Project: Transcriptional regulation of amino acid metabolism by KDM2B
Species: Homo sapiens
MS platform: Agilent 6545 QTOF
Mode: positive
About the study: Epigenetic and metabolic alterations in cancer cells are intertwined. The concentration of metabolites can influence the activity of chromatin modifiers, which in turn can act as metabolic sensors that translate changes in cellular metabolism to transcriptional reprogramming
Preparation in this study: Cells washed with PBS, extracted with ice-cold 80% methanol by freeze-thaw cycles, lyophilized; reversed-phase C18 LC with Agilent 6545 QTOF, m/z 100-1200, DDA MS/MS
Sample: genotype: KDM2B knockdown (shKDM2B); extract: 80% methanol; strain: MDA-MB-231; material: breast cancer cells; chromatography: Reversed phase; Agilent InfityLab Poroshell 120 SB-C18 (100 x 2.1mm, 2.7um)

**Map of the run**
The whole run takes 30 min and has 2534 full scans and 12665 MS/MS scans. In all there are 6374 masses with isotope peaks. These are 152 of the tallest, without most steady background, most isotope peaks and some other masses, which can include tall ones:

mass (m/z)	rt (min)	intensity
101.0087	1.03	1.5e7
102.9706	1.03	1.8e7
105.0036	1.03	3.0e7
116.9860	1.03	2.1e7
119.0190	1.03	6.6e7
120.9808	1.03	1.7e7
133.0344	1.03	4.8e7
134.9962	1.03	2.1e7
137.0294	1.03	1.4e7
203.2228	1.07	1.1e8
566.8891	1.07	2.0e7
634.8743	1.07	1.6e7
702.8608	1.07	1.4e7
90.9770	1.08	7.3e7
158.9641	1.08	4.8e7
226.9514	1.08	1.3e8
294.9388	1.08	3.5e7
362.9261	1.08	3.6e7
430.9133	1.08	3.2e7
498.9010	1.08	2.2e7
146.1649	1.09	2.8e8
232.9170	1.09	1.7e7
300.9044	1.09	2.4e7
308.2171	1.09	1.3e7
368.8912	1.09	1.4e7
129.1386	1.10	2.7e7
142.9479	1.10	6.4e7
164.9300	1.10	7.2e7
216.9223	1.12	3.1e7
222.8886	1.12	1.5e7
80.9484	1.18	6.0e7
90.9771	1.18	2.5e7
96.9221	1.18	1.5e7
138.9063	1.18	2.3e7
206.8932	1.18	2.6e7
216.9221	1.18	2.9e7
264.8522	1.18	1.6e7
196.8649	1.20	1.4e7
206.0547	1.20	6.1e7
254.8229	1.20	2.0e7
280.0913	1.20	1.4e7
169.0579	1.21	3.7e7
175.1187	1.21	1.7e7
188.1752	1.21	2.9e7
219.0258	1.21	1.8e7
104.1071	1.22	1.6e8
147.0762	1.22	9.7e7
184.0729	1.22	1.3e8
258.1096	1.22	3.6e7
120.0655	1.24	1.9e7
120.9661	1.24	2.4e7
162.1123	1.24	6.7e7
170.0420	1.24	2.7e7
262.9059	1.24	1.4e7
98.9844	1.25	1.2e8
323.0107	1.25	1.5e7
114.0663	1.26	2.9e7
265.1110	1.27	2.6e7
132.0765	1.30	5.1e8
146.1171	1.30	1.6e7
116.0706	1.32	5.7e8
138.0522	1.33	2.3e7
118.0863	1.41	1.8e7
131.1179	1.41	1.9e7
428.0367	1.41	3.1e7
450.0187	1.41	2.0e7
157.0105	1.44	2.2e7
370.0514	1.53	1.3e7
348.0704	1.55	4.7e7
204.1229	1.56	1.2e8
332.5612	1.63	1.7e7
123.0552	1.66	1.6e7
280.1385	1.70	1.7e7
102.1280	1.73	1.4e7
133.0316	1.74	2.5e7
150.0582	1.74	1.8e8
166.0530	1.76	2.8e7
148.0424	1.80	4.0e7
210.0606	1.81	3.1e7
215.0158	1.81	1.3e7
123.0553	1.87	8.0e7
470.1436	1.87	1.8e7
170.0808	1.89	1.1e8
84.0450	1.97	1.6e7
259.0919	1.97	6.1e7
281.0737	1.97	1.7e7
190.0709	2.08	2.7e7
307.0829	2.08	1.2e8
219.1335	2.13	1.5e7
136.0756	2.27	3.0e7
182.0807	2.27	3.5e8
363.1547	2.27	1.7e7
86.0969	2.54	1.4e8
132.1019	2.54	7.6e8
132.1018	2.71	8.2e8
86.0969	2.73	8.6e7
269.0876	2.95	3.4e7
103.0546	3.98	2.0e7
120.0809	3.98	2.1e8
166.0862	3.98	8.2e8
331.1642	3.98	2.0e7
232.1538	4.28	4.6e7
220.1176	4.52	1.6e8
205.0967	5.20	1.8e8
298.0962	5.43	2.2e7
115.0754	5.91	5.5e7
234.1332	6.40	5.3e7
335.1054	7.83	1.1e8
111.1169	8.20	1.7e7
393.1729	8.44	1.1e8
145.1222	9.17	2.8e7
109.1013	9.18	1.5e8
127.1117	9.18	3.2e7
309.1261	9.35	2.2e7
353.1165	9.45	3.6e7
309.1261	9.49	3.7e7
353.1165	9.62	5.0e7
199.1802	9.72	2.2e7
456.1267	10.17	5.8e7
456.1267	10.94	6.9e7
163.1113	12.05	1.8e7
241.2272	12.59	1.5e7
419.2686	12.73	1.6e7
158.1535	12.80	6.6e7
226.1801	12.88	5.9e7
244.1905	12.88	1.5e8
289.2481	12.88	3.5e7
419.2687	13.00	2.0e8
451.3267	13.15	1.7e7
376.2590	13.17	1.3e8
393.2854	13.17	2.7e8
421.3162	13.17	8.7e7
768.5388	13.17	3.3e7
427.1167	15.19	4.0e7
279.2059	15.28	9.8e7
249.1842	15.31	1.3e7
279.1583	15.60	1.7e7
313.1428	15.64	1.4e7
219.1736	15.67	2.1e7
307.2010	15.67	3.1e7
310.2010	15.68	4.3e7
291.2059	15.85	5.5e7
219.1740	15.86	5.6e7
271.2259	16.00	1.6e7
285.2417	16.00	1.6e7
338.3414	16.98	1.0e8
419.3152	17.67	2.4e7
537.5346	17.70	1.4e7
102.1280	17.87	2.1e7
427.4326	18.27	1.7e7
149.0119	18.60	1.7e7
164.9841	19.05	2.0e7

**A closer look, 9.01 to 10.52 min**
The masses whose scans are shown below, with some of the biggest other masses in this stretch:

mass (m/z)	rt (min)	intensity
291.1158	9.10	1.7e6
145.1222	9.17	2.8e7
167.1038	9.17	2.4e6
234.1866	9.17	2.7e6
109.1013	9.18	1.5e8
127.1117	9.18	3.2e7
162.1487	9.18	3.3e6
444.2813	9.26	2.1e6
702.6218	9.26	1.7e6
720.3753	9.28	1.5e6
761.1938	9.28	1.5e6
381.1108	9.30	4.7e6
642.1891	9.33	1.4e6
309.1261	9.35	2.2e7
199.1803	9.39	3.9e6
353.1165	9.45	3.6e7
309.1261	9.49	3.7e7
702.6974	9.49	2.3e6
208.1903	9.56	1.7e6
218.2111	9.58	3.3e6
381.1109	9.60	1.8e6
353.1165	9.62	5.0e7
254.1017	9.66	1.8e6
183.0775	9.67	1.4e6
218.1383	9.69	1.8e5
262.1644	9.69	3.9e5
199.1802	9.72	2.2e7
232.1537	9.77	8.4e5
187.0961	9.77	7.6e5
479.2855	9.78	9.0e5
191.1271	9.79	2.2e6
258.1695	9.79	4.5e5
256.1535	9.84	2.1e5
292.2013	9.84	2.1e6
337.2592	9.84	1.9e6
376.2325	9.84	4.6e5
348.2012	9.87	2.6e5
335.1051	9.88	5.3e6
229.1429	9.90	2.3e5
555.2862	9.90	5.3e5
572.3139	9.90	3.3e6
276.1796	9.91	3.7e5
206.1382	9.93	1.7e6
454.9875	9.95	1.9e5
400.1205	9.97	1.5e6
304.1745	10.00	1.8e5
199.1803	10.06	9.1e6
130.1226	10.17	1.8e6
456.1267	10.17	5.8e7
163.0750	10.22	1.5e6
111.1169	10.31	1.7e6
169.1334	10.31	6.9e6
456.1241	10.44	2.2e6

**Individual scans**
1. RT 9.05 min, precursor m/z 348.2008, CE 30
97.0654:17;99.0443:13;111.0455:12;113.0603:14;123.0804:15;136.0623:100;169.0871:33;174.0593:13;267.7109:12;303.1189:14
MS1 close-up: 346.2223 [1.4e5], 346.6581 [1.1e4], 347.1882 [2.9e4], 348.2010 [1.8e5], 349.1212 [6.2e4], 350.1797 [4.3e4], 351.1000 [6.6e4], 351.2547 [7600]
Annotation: Tentative composition C16H30NO7+. This spectrum alone may not be enough to confirm it. Much of the strong signal is not assigned to this ion.

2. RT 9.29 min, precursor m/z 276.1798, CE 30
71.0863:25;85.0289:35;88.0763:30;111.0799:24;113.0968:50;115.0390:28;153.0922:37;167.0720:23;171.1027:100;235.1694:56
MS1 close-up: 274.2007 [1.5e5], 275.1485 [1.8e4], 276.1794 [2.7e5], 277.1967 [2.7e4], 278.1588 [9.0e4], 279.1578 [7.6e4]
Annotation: Tentative composition C13H26NO5+. (p = 0.54).
Peak formulas, by exact mass:
  m/z 71.0863 C5H11+
  m/z 85.0289 C4H5O2+
  m/z 88.0763 C4H10NO+
  m/z 111.0799 C7H11O+
  m/z 113.0968 C7H13O+
  m/z 115.0390 C5H7O3+
  m/z 171.1027 C9H15O3+

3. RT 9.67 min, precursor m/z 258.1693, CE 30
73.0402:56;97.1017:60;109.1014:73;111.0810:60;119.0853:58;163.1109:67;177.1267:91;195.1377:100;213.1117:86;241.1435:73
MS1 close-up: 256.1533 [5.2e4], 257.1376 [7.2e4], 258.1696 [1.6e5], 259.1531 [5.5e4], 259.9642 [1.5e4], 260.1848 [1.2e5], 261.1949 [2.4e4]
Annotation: Composition C13H24NO4+; not identified further. (p = 0.92).
Peak formulas, by exact mass:
  m/z 97.1017 C7H13+
  m/z 109.1014 C8H13+
  m/z 111.0810 C7H11O+
  m/z 119.0853 C9H11+
  m/z 195.1377 C12H19O2+ (CH5NO2 lost)
  m/z 241.1435 C13H21O4+ (NH3 lost)

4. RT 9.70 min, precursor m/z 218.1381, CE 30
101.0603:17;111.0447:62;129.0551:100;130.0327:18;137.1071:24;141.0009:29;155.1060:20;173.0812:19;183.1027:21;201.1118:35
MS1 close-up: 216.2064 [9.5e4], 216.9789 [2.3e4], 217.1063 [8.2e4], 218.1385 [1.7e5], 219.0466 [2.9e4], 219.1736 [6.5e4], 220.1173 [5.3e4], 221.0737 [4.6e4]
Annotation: Ion C10H20NO4+, likely [M+NH4]+ of C10H16O4; structure open. (p = 0.95).
Peak formulas, by exact mass:
  m/z 101.0603 C5H9O2+
  m/z 111.0447 C6H7O2+
  m/z 129.0551 C6H9O3+ (C4H11NO lost)
  m/z 173.0812 C8H13O4+ (C2H7N lost)
  m/z 183.1027 C10H15O3+ (H2O + NH3 lost)
Chance of each structure for C10H16O4 [M+NH4]+:
  1,6-dioxacyclododecane-7,12-dione, O=C1CCCCC(=O)OCCCCO1: 0.18
  3-methyl-1,5-dioxacycloundecane-6,11-dione, CC1COC(=O)CCCCC(=O)OC1: 0.08
  2,3-dimethyl-1,4-dioxecane-5,10-dione, CC1OC(=O)CCCCC(=O)OC1C: 0.07
  2-methyl-1,5-dioxacycloundecane-6,11-dione, CC1CCOC(=O)CCCCC(=O)O1: 0.05
  2,2-dimethyl-1,4-dioxecane-5,10-dione, CC1(C)COC(=O)CCCCC(=O)O1: 0.04
  something else: 0.58

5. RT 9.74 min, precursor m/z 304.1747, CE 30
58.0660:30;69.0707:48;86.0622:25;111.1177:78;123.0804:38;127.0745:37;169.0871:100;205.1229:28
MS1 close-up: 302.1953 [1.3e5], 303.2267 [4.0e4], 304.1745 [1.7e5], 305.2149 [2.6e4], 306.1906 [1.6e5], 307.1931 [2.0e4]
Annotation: Composition C14H26NO6+; not identified further. (p = 0.91).
Peak formulas, by exact mass:
  m/z 69.0707 C5H9+
  m/z 111.1177 C8H15+
  m/z 123.0804 C8H11O+
  m/z 169.0871 C9H13O3+
  m/z 205.1229 C13H17O2+

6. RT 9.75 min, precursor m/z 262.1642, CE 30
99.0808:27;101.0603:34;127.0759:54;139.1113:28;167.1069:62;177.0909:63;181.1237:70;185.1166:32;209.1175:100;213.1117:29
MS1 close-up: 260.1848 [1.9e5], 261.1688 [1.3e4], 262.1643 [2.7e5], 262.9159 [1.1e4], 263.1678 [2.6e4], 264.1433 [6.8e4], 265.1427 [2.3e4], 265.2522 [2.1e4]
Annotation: Ion C12H24NO5+, likely [M+NH4]+ of C12H20O5; structure open. (p = 0.95).
Peak formulas, by exact mass:
  m/z 99.0808 C6H11O+
  m/z 101.0603 C5H9O2+
  m/z 127.0759 C7H11O2+
  m/z 139.1113 C9H15O+
  m/z 167.1069 C10H15O2+
  m/z 177.0909 C11H13O2+
  m/z 181.1237 C11H17O2+
  m/z 209.1175 C12H17O3+ (2 H2O + NH3 lost)

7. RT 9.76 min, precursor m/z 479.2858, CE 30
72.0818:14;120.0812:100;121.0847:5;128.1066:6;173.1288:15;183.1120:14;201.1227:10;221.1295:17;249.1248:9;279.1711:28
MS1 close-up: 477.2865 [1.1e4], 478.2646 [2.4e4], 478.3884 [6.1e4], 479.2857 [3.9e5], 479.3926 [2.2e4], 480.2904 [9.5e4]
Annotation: Ion C24H39N4O6+, likely [M+H]+ of C24H38N4O6; structure open. (p = 1.00). Class: Polypeptides.
Peak formulas, by exact mass:
  m/z 72.0818 C4H10N+
  m/z 120.0812 C8H10N+
  m/z 128.1066 C7H14NO+
  m/z 173.1288 C8H17N2O2+
  m/z 221.1295 C12H17N2O2+
  m/z 249.1248 C13H17N2O3+
  m/z 279.1711 C15H23N2O3+

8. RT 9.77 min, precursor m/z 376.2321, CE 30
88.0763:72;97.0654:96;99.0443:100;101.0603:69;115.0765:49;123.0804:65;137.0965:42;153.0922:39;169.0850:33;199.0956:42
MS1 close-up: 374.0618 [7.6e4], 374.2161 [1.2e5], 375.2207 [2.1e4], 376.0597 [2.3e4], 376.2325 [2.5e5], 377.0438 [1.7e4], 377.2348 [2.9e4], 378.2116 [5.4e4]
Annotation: Composition C18H34NO7+; not identified further. (p = 0.96).
Peak formulas, by exact mass:
  m/z 97.0654 C6H9O+
  m/z 99.0443 C5H7O2+
  m/z 101.0603 C5H9O2+
  m/z 115.0765 C6H11O2+
  m/z 123.0804 C8H11O+
  m/z 137.0965 C9H13O+
  m/z 153.0922 C9H13O2+

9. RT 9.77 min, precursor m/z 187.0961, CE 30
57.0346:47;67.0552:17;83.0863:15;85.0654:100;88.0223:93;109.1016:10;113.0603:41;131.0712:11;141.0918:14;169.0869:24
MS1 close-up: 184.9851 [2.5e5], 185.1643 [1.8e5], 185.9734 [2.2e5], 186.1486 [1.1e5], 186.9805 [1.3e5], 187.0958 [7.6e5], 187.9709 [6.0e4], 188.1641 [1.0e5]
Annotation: Composition C9H15O4+; not identified further. (p = 0.97).
Peak formulas, by exact mass:
  m/z 57.0346 C3H5O+
  m/z 67.0552 C5H7+
  m/z 83.0863 C6H11+
  m/z 85.0654 C5H9O+
  m/z 109.1016 C8H13+ (CH2O4 lost)
  m/z 113.0603 C6H9O2+ (C3H6O2 lost)
  m/z 131.0712 C6H11O3+ (C3H4O lost)
  m/z 141.0918 C8H13O2+ (CH2O2 lost)
  m/z 169.0869 C9H13O3+ (H2O lost)

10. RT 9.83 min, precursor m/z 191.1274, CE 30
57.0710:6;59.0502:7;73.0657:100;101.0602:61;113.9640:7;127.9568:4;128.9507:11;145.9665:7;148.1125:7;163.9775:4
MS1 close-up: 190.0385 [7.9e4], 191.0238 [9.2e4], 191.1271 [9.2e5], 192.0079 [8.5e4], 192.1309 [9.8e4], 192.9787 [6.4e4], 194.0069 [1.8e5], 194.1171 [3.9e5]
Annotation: Ion C9H19O4+, likely [M+H]+ of C9H18O4; structure open. (p = 0.92).
Peak formulas, by exact mass:
  m/z 57.0710 C4H9+
  m/z 59.0502 C3H7O+
  m/z 73.0657 C4H9O+
  m/z 101.0602 C5H9O2+ (C4H10O2 lost)

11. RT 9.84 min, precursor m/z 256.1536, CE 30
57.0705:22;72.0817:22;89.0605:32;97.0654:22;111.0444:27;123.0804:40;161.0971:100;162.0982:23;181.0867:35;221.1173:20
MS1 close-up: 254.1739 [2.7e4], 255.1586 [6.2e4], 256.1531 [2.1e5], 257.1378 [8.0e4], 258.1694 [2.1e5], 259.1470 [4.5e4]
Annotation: Composition C13H22NO4+; not identified further. (p = 1.00).
Peak formulas, by exact mass:
  m/z 57.0705 C4H9+
  m/z 89.0605 C4H9O2+
  m/z 97.0654 C6H9O+
  m/z 111.0444 C6H7O2+
  m/z 123.0804 C8H11O+
  m/z 161.0971 C11H13O+
  m/z 181.0867 C10H13O3+ (C3H9NO lost)
  m/z 221.1173 C13H17O3+ (H2O + NH3 lost)

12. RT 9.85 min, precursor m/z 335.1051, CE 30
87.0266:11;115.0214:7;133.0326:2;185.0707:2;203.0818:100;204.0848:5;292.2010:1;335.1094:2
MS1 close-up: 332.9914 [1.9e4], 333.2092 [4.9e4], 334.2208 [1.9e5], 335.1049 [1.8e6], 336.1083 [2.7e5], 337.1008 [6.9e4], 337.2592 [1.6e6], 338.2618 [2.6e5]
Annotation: Ion C16H19N2O4S+, likely [M+H]+ of C16H18N2O4S; structure open. (p = 0.91).
Peak formulas, by exact mass:
  m/z 87.0266 C4H7S+
  m/z 115.0214 C5H7OS+
  m/z 203.0818 C11H11N2O2+
  m/z 335.1094 precursor
Chance of each structure for C16H18N2O4S [M+H]+:
  CC(C)(S)C(N=Cc1nc(Cc2ccccc2)oc1O)C(=O)O: 0.34
  benzylpenillic acid, CC1(C)SC2C(C(=O)O)N=C(Cc3ccccc3)N2C1C(=O)O: 0.12
  CC(C)(S)C(C(=O)O)n1cc(C(=O)O)nc1Cc1ccccc1: 0.05
  Penicillin G, CC1(C)SC2C(NC(=O)Cc3ccccc3)C(=O)N2C1C(=O)O: 0.04
  something else: 0.45

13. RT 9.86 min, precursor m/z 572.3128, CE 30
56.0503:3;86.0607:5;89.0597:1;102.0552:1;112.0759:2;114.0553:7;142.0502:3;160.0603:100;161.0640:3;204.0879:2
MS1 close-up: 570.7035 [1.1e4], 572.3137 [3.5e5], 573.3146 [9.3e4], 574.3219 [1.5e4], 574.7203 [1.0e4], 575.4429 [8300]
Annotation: Composition C22H46N5O12+; not identified further. (p = 0.92). Class: Carboxylic acids and derivatives.
Peak formulas, by exact mass:
  m/z 86.0607 C4H8NO+
  m/z 114.0553 C5H8NO2+
  m/z 160.0603 C6H10NO4+
Chance of each structure for C22H42N4O12 [M+NH4]+:
  [N-]=[N+]=NCCOCCOCCOCCOCCOCCOCCOCCOCCNC(=O)COCC(=O)O: 0.19
  something else: 0.81

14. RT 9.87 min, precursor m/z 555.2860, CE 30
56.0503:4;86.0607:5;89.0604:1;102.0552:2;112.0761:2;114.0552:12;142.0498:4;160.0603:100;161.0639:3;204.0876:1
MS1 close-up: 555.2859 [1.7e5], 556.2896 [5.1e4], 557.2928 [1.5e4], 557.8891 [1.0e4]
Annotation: [M+H]+ of C22H42N4O12; best candidate, uncertain: [N-]=[N+]=NCCOCCOCCOCCOCCOCCOCCOCCOCCNC(=O)COCC(=O)O. (p = 0.64). Class: Carboxylic acids and derivatives.
Peak formulas, by exact mass:
  m/z 56.0503 C3H6N+
  m/z 86.0607 C4H8NO+
  m/z 114.0552 C5H8NO2+
  m/z 160.0603 C6H10NO4+
Chance of each structure for C22H42N4O12 [M+H]+:
  [N-]=[N+]=NCCOCCOCCOCCOCCOCCOCCOCCOCCNC(=O)COCC(=O)O: 0.64
  something else: 0.36

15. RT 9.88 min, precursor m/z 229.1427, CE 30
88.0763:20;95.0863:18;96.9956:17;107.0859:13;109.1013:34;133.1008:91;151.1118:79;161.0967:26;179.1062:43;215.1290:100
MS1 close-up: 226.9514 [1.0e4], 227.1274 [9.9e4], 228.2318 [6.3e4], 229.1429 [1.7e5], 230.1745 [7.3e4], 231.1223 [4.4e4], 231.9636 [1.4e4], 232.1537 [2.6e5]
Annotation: Ion C12H21O4+, likely [M+H]+ of C12H20O4; structure open. (p = 0.94).
Peak formulas, by exact mass:
  m/z 95.0863 C7H11+
  m/z 107.0859 C8H11+
  m/z 109.1013 C8H13+
  m/z 133.1008 C10H13+
  m/z 151.1118 C10H15O+ (C2H6O3 lost)
  m/z 161.0967 C11H13O+
  m/z 215.1290 C11H19O4+ (CH2 lost)

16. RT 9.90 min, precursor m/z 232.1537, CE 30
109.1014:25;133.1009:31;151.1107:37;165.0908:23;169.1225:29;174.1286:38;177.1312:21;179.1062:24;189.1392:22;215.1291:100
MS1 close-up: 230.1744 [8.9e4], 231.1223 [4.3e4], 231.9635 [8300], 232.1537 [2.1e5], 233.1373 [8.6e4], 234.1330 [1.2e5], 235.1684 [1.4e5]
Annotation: Ion C11H22NO4+, likely [M+NH4]+ of C11H18O4; structure open. (p = 0.95).
Peak formulas, by exact mass:
  m/z 109.1014 C8H13+
  m/z 133.1009 C10H13+
  m/z 165.0908 C10H13O2+
  m/z 169.1225 C10H17O2+ (CH5NO2 lost)
  m/z 215.1291 C11H19O4+ (NH3 lost)

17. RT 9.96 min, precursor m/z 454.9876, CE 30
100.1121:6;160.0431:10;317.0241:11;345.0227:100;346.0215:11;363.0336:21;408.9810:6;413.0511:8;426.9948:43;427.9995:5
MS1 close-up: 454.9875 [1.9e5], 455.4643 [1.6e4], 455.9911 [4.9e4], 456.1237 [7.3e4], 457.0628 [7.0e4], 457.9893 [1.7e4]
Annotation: Neutral losses: CO to 426.9948. By mass alone: 100.1121 C6H14N+. Formula: undetermined. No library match.

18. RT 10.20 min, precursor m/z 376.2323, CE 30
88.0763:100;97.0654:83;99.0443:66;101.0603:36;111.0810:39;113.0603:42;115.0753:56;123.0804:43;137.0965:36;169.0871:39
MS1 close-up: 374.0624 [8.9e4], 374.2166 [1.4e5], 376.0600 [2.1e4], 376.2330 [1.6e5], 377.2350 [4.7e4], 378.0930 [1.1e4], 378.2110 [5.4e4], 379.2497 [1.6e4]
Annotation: Tentative composition C18H34NO7+. (p = 0.75).
Peak formulas, by exact mass:
  m/z 88.0763 C4H10NO+
  m/z 97.0654 C6H9O+
  m/z 99.0443 C5H7O2+
  m/z 101.0603 C5H9O2+
  m/z 111.0810 C7H11O+
  m/z 113.0603 C6H9O2+
  m/z 115.0753 C6H11O2+
  m/z 123.0804 C8H11O+
  m/z 137.0965 C9H13O+
  m/z 169.0871 C9H13O3+

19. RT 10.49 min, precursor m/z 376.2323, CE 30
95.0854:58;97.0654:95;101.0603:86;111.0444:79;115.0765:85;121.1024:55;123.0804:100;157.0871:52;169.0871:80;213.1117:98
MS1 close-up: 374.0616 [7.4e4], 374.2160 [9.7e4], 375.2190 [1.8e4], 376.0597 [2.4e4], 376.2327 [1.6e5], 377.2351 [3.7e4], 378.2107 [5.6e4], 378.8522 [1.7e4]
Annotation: Composition C18H34NO7+; not identified further. This scan alone may not settle the call. (p = 0.94).
Peak formulas, by exact mass:
  m/z 95.0854 C7H11+
  m/z 97.0654 C6H9O+
  m/z 101.0603 C5H9O2+
  m/z 111.0444 C6H7O2+
  m/z 115.0765 C6H11O2+
  m/z 121.1024 C9H13+
  m/z 123.0804 C8H11O+
  m/z 157.0871 C8H13O3+
  m/z 169.0871 C9H13O3+

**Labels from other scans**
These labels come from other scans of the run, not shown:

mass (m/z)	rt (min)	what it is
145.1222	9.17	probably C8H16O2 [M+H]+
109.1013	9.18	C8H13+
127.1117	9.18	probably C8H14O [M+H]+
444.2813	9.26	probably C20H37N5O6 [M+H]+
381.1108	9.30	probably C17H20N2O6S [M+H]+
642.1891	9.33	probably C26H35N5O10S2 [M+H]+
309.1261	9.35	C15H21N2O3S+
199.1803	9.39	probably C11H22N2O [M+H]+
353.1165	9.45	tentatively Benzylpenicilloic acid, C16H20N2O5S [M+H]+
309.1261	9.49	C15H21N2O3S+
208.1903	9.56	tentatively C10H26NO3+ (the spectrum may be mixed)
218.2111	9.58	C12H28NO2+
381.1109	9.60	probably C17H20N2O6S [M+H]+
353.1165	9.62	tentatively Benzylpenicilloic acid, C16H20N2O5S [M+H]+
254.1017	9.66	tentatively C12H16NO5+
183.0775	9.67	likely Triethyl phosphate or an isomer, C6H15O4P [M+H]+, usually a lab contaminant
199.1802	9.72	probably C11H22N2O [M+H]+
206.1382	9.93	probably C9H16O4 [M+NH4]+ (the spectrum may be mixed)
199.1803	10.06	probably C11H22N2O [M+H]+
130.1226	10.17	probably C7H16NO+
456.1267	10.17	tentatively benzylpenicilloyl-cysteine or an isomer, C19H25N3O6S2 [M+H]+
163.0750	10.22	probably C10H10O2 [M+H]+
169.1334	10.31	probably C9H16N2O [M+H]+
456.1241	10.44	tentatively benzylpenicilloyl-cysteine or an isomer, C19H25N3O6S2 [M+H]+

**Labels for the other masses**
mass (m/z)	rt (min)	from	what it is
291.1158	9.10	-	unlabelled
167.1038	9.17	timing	probably [M+Na]+ of the molecule that gives 145.1222 (C8H16O2)
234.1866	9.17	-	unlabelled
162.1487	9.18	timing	probably [M+NH4]+ of the molecule that gives 145.1222 (C8H16O2)
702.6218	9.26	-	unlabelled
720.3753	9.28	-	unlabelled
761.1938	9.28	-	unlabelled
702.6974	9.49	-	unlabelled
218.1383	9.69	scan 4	probably C10H16O4 [M+NH4]+
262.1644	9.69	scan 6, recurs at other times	probably C12H20O5 [M+NH4]+ (perhaps background, or a peak's tail)
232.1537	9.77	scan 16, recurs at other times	probably C11H18O4 [M+NH4]+ (perhaps background, or a peak's tail)
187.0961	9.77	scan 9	C9H15O4+
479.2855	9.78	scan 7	probably C24H38N4O6 [M+H]+
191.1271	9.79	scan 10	probably C9H18O4 [M+H]+
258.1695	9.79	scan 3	C13H24NO4+
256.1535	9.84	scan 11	C13H22NO4+
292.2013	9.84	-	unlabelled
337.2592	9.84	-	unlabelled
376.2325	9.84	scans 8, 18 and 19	C18H34NO7+
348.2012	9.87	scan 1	tentatively C16H30NO7+ (the spectrum may be mixed)
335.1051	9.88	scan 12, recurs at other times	probably C16H18N2O4S [M+H]+ (perhaps background, or a peak's tail)
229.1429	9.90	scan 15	probably C12H20O4 [M+H]+
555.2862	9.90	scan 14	tentatively [N-]=[N+]=NCCOCCOCCOCCOCCOCCOCCOCCOCCNC(=O)COCC(=O)O, C22H42N4O12 [M+H]+, usually a lab contaminant
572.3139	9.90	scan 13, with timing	probably [M+NH4]+ of the molecule that gives 555.2862 (C22H42N4O12), usually a lab contaminant
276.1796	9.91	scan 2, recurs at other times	tentatively C13H26NO5+ (perhaps background, or a peak's tail)
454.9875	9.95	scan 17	unlabelled
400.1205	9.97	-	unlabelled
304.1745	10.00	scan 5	C14H26NO6+
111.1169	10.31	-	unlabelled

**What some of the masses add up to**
- At 9.17 min, 3 masses probably come from one molecule, C8H16O2: 145.1222 [M+H]+, 167.1038 [M+Na]+ and 162.1487 [M+NH4]+.
- At 9.90 min, 2 masses probably come from one molecule, tentatively [N-]=[N+]=NCCOCCOCCOCCOCCOCCOCCOCCOCCNC(=O)COCC(=O)O (C22H42N4O12), usually a lab contaminant: 555.2862 [M+H]+ and 572.3139 [M+NH4]+.